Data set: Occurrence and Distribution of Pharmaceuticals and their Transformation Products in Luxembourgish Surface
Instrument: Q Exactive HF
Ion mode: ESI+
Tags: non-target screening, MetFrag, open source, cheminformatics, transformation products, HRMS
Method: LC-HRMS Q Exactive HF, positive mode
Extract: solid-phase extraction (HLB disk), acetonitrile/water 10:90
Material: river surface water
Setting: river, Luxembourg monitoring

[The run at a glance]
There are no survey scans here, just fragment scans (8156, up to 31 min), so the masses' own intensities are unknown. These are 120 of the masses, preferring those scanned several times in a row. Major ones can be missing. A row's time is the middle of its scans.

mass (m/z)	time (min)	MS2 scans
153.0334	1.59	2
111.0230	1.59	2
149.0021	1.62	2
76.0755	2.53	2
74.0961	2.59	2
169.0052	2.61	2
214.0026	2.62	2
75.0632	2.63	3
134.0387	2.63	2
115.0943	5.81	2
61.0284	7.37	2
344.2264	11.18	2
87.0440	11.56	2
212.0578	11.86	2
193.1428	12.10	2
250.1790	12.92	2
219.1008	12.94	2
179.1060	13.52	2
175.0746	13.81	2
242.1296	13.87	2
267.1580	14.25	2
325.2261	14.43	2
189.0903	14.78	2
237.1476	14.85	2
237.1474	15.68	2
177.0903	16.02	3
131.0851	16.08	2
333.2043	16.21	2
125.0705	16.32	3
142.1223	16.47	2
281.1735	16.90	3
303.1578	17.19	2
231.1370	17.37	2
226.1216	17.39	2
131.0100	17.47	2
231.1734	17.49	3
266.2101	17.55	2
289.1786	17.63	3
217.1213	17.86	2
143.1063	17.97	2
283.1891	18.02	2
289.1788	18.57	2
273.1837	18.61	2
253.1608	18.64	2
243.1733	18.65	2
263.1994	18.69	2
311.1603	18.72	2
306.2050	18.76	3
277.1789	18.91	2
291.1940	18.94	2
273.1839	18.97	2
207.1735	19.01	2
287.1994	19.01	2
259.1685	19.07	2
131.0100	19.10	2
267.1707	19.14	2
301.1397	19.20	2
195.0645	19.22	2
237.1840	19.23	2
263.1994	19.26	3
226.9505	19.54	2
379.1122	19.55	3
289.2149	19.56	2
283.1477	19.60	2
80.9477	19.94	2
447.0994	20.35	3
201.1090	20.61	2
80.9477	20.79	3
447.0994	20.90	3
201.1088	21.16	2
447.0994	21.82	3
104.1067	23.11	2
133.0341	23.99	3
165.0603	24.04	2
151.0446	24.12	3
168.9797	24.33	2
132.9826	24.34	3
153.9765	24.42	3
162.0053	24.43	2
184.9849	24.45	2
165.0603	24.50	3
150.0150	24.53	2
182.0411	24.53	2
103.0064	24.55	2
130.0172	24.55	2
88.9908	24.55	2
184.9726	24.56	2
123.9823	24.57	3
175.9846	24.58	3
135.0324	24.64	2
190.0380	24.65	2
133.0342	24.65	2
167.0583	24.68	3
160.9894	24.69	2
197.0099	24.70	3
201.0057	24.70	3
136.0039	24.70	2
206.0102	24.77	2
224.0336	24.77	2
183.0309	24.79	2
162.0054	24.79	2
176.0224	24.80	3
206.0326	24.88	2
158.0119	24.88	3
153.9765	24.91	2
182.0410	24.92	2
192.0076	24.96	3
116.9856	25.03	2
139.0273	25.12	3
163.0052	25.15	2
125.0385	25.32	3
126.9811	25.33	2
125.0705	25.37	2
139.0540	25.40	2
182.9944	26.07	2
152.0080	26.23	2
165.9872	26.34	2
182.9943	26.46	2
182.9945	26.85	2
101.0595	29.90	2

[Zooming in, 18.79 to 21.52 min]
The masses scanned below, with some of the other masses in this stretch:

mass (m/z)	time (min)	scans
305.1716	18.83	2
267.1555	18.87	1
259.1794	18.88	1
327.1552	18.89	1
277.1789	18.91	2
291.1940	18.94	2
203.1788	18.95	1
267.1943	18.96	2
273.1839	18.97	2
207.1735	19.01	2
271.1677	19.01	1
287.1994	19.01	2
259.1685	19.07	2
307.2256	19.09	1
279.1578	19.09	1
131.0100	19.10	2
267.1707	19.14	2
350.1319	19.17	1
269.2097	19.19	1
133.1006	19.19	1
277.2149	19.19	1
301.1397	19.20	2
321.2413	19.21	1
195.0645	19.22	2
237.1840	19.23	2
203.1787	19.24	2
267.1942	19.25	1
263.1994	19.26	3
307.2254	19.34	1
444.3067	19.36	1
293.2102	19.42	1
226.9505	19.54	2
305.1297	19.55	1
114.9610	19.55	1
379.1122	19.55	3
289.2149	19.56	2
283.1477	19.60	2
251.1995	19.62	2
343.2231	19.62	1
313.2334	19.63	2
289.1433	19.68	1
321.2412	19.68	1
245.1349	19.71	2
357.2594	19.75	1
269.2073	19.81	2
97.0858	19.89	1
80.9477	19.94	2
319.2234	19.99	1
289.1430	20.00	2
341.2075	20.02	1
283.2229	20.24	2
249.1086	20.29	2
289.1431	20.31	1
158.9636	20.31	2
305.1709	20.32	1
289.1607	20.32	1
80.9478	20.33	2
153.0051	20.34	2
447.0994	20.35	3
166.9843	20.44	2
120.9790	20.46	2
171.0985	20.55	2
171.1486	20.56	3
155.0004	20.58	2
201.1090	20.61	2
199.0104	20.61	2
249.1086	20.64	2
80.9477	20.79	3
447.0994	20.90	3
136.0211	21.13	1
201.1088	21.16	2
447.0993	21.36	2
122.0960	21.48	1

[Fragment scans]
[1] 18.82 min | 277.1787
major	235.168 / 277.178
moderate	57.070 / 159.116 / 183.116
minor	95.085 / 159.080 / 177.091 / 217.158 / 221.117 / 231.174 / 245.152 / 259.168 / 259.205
The ion is C17H25O3+.
Peak formulas, by exact mass: 277.178 C17H25O3+ precursor; 259.168 C17H23O2+ loss of H2O; 235.168 C15H23O2+ loss of C2H2O; 217.158 C15H21O+ loss of C2H4O2; 183.116 C14H15+; 159.116 C12H15+; 57.070 C4H9+

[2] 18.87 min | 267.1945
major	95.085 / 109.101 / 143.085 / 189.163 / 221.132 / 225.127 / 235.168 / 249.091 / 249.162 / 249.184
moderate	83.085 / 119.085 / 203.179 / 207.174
The ion is C16H27O3+.
Peak formulas, by exact mass: 249.184 C16H25O2+ loss of H2O; 235.168 C15H23O2+ loss of CH4O; 207.174 C14H23O+ loss of C2H4O2; 203.179 C15H23+ loss of CH2O2 + H2O; 189.163 C14H21+ loss of C2H6O3; 143.085 C11H11+; 119.085 C9H11+; 109.101 C8H13+; 95.085 C7H11+; 83.085 C6H11+

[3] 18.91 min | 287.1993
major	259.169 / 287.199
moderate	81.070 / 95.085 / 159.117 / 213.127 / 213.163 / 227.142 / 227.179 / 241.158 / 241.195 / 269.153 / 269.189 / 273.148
The ion is C19H27O2+.
Peak formulas, by exact mass: 287.199 C19H27O2+ precursor; 269.189 C19H25O+ loss of H2O; 259.169 C17H23O2+ loss of C2H4; 241.195 C18H25+ loss of CH2O2; 241.158 C17H21O+ loss of C2H6O; 227.179 C17H23+ loss of C2H4O2; 227.142 C16H19O+ loss of C3H8O; 213.163 C16H21+ loss of C3H6O2; 213.127 C15H17O+ loss of C4H10O; 159.117 C12H15+; 95.085 C7H11+; 81.070 C6H9+

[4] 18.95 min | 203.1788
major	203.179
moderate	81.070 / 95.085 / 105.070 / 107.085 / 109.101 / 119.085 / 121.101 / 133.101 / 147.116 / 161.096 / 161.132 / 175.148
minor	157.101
The ion is C15H23+.
Peak formulas, by exact mass: 203.179 C15H23+ precursor; 175.148 C13H19+ loss of C2H4; 161.132 C12H17+ loss of C3H6; 147.116 C11H15+ loss of C4H8; 133.101 C10H13+ loss of C5H10; 121.101 C9H13+ loss of C6H10; 119.085 C9H11+ loss of C6H12; 109.101 C8H13+ loss of C7H10; 107.085 C8H11+ loss of C7H12; 105.070 C8H9+ loss of C7H14; 95.085 C7H11+; 81.070 C6H9+

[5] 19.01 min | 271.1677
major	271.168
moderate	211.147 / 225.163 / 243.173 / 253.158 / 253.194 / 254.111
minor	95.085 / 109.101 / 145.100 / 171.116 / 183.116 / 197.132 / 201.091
The ion is C18H23O2+. A better scan would help confirm this.
Peak formulas, by exact mass: 271.168 C18H23O2+ precursor; 253.158 C18H21O+ loss of H2O; 243.173 C17H23O+ loss of CO; 225.163 C17H21+ loss of CH2O2; 211.147 C16H19+ loss of C2H4O2; 201.091 C13H13O2+ loss of C5H10; 197.132 C15H17+ loss of C3H6O2; 183.116 C14H15+ loss of C4H8O2; 171.116 C13H15+; 145.100 C11H13+; 109.101 C8H13+; 95.085 C7H11+

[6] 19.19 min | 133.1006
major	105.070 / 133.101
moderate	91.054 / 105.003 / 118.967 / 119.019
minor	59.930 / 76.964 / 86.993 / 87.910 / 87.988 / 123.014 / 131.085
The ion is C10H13+. Possibly formed in the source.

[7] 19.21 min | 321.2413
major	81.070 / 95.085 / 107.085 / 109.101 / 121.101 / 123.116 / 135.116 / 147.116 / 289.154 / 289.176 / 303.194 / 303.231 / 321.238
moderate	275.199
The ion is C20H33O3+.
Peak formulas, by exact mass: 321.238 C20H33O3+ precursor; 303.231 C20H31O2+ loss of H2O; 275.199 C18H27O2+ loss of C2H6O; 147.116 C11H15+; 135.116 C10H15+; 123.116 C9H15+; 121.101 C9H13+; 109.101 C8H13+; 107.085 C8H11+; 95.085 C7H11+; 81.070 C6H9+

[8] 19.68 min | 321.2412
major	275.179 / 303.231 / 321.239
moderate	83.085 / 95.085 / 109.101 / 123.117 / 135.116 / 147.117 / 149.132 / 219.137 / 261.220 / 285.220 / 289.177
Losses from the precursor: H2O to 303.231, 2 H2O to 285.220, C2H4O2 to 261.220. Low-mass fragments fit 149.132 C11H17+, 147.117 C11H15+, 135.116 C10H15+, 123.117 C9H15+, 109.101 C8H13+, 95.085 C7H11+, 83.085 C6H11+. Formula: undetermined. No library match.

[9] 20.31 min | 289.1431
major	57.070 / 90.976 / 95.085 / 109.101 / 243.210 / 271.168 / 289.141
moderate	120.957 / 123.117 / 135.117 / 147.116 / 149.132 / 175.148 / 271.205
Tentative composition C17H21O4+.
Peak formulas, by exact mass: 289.141 C17H21O4+ precursor; 175.148 C13H19+; 149.132 C11H17+; 147.116 C11H15+; 135.117 C10H15+; 123.117 C9H15+; 109.101 C8H13+; 95.085 C7H11+; 57.070 C4H9+

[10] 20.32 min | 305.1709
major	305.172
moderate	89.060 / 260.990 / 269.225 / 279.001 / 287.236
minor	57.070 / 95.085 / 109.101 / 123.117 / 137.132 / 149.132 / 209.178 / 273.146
Low-mass fragments fit 149.132 C11H17+, 137.132 C10H17+, 123.117 C9H15+, 109.101 C8H13+, 95.085 C7H11+, 89.060 C4H9O2+, 57.070 C4H9+. Often a marker: 89.060 (polyethylene glycol unit); isomers are possible. Formula: undetermined. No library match.

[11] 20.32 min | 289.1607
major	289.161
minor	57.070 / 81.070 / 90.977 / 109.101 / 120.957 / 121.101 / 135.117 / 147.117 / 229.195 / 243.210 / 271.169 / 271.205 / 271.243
Low-mass fragments fit 147.117 C11H15+, 135.117 C10H15+, 121.101 C9H13+, 109.101 C8H13+, 81.070 C6H9+, 57.070 C4H9+. Formula: undetermined. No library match.

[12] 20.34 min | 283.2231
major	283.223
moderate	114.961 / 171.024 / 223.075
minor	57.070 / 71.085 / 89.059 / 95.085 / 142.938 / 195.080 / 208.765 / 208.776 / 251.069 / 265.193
Low-mass fragments fit 89.059 C4H9O2+, 71.085 C5H11+, 57.070 C4H9+. Often a marker: 89.059 (polyethylene glycol unit); isomers are possible. Formula: undetermined. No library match.

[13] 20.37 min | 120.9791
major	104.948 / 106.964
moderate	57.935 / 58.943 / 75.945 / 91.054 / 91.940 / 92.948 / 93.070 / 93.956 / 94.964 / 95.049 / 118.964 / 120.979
Reads as inorganic or metal-containing ion.

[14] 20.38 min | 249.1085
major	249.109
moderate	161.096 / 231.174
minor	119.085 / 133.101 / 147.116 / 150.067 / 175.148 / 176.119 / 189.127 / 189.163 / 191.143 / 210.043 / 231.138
Low-mass fragments fit 147.116 C11H15+, 133.101 C10H13+, 119.085 C9H11+. Formula: undetermined. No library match.

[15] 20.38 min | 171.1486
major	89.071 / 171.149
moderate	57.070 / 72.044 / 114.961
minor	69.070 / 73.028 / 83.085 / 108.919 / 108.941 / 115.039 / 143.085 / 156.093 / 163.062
Likely 3-Cyclohexyl-1,1-dimethylurea, CN(C)C(=O)NC1CCCCC1 (C9H18N2O, [M+H]+).
Peak formulas, by exact mass: 171.149 C9H19N2O+ precursor; 89.071 C3H9N2O+ loss of C6H10; 83.085 C6H11+ (piece *C1CCCCC1); 72.044 C3H6NO+ loss of C6H13N; 57.070 C4H9+
Structure candidates for C9H18N2O [M+H]+, most likely first: 0.73 3-Cyclohexyl-1,1-dimethylurea, CN(C)C(=O)NC1CCCCC1; 0.27 other

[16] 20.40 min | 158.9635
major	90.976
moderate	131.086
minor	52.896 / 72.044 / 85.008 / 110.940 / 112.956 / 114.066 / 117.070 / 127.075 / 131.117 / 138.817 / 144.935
Reads as salt cluster ion.

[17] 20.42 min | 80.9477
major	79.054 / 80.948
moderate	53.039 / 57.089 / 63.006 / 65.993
Formula: undetermined. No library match.

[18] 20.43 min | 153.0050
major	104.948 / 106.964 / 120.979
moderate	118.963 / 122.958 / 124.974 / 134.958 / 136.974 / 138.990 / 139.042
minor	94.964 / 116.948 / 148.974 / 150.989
Reads as inorganic or metal-containing ion.

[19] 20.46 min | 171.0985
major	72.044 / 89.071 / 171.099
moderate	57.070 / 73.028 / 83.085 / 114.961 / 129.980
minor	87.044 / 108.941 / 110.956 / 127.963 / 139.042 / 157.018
Low-mass fragments fit 57.070 C4H9+. Formula: undetermined. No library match.

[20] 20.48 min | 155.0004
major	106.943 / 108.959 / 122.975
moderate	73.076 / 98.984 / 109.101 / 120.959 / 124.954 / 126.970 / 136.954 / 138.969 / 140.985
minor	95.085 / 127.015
Losses from the precursor: C2H4 to 126.970, CH4O to 122.975, C2H6O to 108.959. Formula: undetermined. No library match.

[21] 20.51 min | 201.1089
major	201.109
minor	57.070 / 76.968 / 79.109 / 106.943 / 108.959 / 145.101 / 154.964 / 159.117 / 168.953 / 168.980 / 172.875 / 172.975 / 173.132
Reads as inorganic or metal-containing ion. A better scan would help confirm this.

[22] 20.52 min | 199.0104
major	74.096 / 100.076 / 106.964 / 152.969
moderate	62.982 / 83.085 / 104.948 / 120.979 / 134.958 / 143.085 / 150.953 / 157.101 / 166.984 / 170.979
Reads as inorganic or metal-containing ion.

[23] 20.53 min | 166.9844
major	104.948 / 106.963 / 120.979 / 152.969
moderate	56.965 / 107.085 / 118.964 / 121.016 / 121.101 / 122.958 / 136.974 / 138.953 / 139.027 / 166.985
Reads as inorganic or metal-containing ion.

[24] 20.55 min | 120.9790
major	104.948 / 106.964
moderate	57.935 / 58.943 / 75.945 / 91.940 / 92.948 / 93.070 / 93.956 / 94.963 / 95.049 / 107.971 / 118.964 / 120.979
Reads as inorganic or metal-containing ion.

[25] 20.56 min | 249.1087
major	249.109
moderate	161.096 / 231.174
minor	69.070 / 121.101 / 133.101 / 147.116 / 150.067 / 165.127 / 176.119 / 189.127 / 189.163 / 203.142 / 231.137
Tentative composition C12H18NaO4+. This spectrum alone may not be enough to confirm it.
Peak formulas, by exact mass: 249.109 C12H18NaO4+ precursor; 165.127 C11H17O+ loss of CHNaO3; 161.096 C11H13O+; 150.067 C9H10O2+•; 147.116 C11H15+; 133.101 C10H13+; 121.101 C9H13+; 69.070 C5H9+

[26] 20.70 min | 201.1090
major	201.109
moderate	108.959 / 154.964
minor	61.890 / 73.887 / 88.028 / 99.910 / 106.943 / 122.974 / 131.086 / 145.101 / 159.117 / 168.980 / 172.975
Reads as inorganic or metal-containing ion.

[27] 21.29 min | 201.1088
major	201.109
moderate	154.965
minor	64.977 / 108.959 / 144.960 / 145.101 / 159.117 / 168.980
Reads as inorganic or metal-containing ion.

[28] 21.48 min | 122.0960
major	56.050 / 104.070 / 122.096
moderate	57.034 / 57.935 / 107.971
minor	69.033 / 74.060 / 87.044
The ion is C8H12N+.

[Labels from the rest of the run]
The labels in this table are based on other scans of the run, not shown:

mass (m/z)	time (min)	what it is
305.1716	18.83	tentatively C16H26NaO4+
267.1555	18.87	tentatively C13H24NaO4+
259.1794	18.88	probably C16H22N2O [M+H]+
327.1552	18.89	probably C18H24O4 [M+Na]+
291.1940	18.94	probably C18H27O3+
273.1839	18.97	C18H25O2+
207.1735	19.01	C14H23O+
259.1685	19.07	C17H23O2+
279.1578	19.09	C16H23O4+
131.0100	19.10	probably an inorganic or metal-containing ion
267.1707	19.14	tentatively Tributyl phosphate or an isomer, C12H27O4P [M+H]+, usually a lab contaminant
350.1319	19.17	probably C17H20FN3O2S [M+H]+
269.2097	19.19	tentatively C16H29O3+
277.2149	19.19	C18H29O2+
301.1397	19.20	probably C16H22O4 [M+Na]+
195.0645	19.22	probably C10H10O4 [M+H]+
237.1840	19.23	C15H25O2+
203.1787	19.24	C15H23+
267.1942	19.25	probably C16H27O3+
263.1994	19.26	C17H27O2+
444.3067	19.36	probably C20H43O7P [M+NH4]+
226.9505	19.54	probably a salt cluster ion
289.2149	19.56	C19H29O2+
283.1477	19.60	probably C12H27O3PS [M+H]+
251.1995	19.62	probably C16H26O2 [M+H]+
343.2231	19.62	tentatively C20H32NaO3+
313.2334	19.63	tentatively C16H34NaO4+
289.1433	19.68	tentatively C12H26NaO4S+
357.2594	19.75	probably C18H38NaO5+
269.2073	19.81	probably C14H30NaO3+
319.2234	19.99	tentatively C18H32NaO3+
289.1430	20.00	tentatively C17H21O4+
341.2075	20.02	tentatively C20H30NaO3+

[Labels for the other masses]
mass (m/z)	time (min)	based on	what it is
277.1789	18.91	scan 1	C17H25O3+
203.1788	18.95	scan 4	C15H23+
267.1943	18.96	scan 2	C16H27O3+
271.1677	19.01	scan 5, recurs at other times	probably C18H23O2+ (perhaps background, or a peak's tail)
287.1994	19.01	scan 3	C19H27O2+
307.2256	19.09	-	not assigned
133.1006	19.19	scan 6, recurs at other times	probably C10H13+ (perhaps background, or a peak's tail)
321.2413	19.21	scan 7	C20H33O3+
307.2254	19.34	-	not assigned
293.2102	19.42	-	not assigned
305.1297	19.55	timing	probably [M+Na]+ of the molecule that gives 283.1477 (C12H27O3PS)
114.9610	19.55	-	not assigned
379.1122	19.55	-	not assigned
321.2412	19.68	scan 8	not assigned
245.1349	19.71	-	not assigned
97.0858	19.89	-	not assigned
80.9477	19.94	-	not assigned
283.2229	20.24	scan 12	not assigned
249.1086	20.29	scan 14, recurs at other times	not assigned (perhaps background, or a peak's tail)
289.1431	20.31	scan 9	tentatively C17H21O4+
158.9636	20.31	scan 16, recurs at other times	probably a salt cluster ion (perhaps background, or a peak's tail)
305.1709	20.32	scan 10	not assigned
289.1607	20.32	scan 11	not assigned
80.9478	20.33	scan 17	not assigned
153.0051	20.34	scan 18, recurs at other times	probably an inorganic or metal-containing ion (perhaps background, or a peak's tail)
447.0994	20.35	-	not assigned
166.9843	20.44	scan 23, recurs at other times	probably an inorganic or metal-containing ion (perhaps background, or a peak's tail)
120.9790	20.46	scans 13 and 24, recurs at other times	probably an inorganic or metal-containing ion (perhaps background, or a peak's tail)
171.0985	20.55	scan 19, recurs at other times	not assigned (perhaps background, or a peak's tail)
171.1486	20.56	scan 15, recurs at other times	likely 3-Cyclohexyl-1,1-dimethylurea, C9H18N2O [M+H]+ (perhaps background, or a peak's tail)
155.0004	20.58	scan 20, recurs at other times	not assigned (perhaps background, or a peak's tail)
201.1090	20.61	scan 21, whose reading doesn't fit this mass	not assigned
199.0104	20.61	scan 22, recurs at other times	probably an inorganic or metal-containing ion (perhaps background, or a peak's tail)
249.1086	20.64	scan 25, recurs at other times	tentatively C12H18NaO4+ (perhaps background, or a peak's tail)
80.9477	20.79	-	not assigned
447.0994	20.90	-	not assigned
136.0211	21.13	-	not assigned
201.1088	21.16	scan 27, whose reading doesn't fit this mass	not assigned
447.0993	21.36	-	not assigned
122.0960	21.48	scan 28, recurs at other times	probably C8H12N+ (perhaps background, or a peak's tail)

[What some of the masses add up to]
- At 19.60 min, 2 masses probably come from one molecule, C12H27O3PS: 283.1477 [M+H]+ and 305.1297 [M+Na]+.